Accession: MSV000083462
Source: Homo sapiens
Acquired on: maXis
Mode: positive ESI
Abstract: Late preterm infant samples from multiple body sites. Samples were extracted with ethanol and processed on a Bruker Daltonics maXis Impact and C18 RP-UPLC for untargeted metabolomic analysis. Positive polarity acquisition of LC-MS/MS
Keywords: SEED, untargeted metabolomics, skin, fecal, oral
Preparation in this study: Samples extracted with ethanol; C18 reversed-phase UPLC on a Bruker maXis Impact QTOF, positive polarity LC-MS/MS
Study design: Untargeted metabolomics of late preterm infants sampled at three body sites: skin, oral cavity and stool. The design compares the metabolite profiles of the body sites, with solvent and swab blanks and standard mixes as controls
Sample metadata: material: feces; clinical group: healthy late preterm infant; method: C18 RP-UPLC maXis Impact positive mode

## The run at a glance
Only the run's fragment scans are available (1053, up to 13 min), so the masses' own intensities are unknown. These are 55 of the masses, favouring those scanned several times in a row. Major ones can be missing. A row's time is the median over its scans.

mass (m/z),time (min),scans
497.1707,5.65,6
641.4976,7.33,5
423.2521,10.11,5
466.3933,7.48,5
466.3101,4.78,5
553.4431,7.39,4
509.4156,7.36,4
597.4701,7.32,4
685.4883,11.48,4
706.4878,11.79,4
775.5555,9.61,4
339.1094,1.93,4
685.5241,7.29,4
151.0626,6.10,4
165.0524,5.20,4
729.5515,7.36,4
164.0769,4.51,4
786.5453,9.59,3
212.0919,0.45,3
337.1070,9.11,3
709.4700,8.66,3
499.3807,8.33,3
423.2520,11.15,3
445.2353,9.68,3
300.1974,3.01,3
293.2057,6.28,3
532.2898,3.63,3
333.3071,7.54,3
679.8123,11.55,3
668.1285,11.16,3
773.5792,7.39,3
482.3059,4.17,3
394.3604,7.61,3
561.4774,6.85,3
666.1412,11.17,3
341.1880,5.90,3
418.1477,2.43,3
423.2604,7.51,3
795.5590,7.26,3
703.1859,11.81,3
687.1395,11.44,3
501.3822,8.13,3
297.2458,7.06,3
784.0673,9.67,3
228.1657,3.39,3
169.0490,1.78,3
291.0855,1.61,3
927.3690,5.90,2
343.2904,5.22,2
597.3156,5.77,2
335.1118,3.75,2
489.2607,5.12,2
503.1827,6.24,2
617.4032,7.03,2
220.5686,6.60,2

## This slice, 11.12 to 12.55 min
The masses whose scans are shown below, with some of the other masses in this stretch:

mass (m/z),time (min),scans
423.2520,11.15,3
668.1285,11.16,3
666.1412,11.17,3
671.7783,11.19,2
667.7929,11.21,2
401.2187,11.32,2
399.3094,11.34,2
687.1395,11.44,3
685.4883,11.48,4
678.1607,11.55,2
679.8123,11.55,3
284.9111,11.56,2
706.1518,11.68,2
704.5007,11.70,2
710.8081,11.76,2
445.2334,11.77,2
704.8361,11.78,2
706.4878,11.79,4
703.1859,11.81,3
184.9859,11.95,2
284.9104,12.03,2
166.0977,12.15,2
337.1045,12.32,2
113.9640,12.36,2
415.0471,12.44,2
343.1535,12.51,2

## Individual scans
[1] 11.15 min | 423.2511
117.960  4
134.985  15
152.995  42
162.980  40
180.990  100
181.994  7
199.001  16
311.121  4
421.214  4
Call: Tentatively dibutyl 2-dibutoxyphosphorylbutanedioate, CCCCOC(=O)CC(C(=O)OCCCC)P(=O)(OCCCC)OCCCC (C20H39O7P, [M+H]+). This scan alone may not settle the call.
Ranked candidates for C20H39O7P [M+H]+: dibutyl 2-dibutoxyphosphorylbutanedioate, CCCCOC(=O)CC(C(=O)OCCCC)P(=O)(OCCCC)OCCCC: 0.53; other: 0.47
Assigned peaks: 180.990: C4H6O6P+; 162.980: C4H4O5P+; 152.995: C3H6O5P+; 134.985: C3H4O4P+

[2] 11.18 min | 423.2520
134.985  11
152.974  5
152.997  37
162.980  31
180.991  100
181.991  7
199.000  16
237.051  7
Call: Ion formula probably C20H40O7P+. This scan alone may not settle the call.
Ranked candidates for C20H39O7P [M+H]+: dibutyl 2-dibutoxyphosphorylbutanedioate, CCCCOC(=O)CC(C(=O)OCCCC)P(=O)(OCCCC)OCCCC: 0.39; other: 0.61
Assigned peaks: 237.051: C8H14O6P+ loss of C12H26O; 180.991: C4H6O6P+; 162.980: C4H4O5P+; 134.985: C3H4O4P+

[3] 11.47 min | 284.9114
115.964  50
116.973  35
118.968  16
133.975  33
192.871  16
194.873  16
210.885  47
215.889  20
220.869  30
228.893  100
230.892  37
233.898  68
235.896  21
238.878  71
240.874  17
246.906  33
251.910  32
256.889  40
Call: Reads as inorganic or metal-containing ion.

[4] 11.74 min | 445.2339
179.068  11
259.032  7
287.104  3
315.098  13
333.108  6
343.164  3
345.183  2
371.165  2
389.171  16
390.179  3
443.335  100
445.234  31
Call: Ion formula probably C20H39NaO7P+. Some main peaks are unassigned, so the spectrum may be mixed.

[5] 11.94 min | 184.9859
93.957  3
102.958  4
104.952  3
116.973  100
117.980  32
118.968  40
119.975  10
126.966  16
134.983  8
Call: Reads as inorganic or metal-containing ion.

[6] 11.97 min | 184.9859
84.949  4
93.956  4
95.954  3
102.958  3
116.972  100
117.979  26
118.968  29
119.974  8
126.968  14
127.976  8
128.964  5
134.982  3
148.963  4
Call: Reads as inorganic or metal-containing ion.

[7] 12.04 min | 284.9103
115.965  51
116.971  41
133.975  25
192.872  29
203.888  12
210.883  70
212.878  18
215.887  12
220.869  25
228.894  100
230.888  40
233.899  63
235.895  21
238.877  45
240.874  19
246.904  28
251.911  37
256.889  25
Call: Reads as inorganic or metal-containing ion.

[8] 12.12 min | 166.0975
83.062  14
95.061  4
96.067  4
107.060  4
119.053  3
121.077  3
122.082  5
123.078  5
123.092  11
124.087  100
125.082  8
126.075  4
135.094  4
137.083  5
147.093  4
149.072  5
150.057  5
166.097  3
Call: Ion C8H12N3O+, likely [M+H]+ of C8H11N3O; structure open. This scan alone may not settle the call.
Ranked candidates for C8H11N3O [M+H]+: N-(2,5-dimethylpyrimidin-4-yl)acetamide, CC(=O)Nc1nc(C)ncc1C (in silico): 0.07; CC(=O)Nc1cnc(C)nc1C (in silico): 0.03; CC(=O)Nc1nc(C)cnc1C (in silico): 0.03; other: 0.87
Assigned peaks: 166.097: precursor; 149.072: C8H9N2O+ loss of NH3; 124.087: C6H10N3+ loss of C2H2O; 123.092: C7H11N2+ loss of HNCO; 107.060: C6H7N2+ loss of C2H5NO; 83.062: C4H7N2+ loss of C4H5NO

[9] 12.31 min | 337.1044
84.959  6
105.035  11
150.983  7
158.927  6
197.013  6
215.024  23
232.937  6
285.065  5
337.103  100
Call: Ion formula probably C18H18NaO5+. This scan alone may not settle the call.

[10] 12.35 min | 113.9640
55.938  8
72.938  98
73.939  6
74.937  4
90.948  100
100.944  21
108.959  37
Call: Reads as inorganic or metal-containing ion.

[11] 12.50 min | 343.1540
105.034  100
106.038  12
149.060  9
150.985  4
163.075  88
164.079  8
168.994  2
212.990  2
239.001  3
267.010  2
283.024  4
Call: Tentatively Di(propylene glycol) dibenzoate, CC(COCC(C)OC(=O)c1ccccc1)OC(=O)c1ccccc1 (C20H22O5, [M+H]+). Class: Benzene and substituted derivatives.
Ranked candidates for C20H22O5 [M+H]+: Di(propylene glycol) dibenzoate, CC(COCC(C)OC(=O)c1ccccc1)OC(=O)c1ccccc1: 0.60; 2-(2-benzoyloxypropoxy)propyl benzoate, CC(COC(=O)c1ccccc1)OCC(C)OC(=O)c1ccccc1: 0.11; 3-(3-benzoyloxypropoxy)propyl benzoate, O=C(OCCCOCCCOC(=O)c1ccccc1)c1ccccc1: 0.10; 2-(1-benzoyloxypropan-2-yloxy)propyl benzoate, CC(COC(=O)c1ccccc1)OC(C)COC(=O)c1ccccc1: 0.09; other: 0.10
Assigned peaks: 163.075: C10H11O2+ loss of C10H12O3; 149.060: C9H9O2+ loss of C11H14O3; 105.034: C7H5O+

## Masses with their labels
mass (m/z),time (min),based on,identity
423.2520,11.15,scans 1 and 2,"tentatively dibutyl 2-dibutoxyphosphorylbutanedioate, C20H39O7P [M+H]+, usually a lab contaminant"
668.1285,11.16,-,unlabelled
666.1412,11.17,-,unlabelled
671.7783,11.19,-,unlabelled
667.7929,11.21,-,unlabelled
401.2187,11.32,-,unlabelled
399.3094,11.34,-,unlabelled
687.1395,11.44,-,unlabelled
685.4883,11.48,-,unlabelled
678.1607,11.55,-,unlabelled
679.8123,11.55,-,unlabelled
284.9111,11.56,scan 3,probably an inorganic or metal-containing ion
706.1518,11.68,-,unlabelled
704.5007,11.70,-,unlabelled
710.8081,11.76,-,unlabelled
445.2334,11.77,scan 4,tentatively C20H39NaO7P+ (the spectrum may be mixed)
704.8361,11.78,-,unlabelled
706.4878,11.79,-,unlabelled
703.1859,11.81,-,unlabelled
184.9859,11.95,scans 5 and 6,probably an inorganic or metal-containing ion
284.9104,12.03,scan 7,probably an inorganic or metal-containing ion
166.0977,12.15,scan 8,probably C8H11N3O [M+H]+
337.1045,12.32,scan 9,tentatively C18H18NaO5+
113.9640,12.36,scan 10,probably an inorganic or metal-containing ion
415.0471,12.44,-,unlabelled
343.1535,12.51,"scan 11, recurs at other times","tentatively Di(propylene glycol) dibenzoate, C20H22O5 [M+H]+, usually a lab contaminant (perhaps background, or a peak's tail)"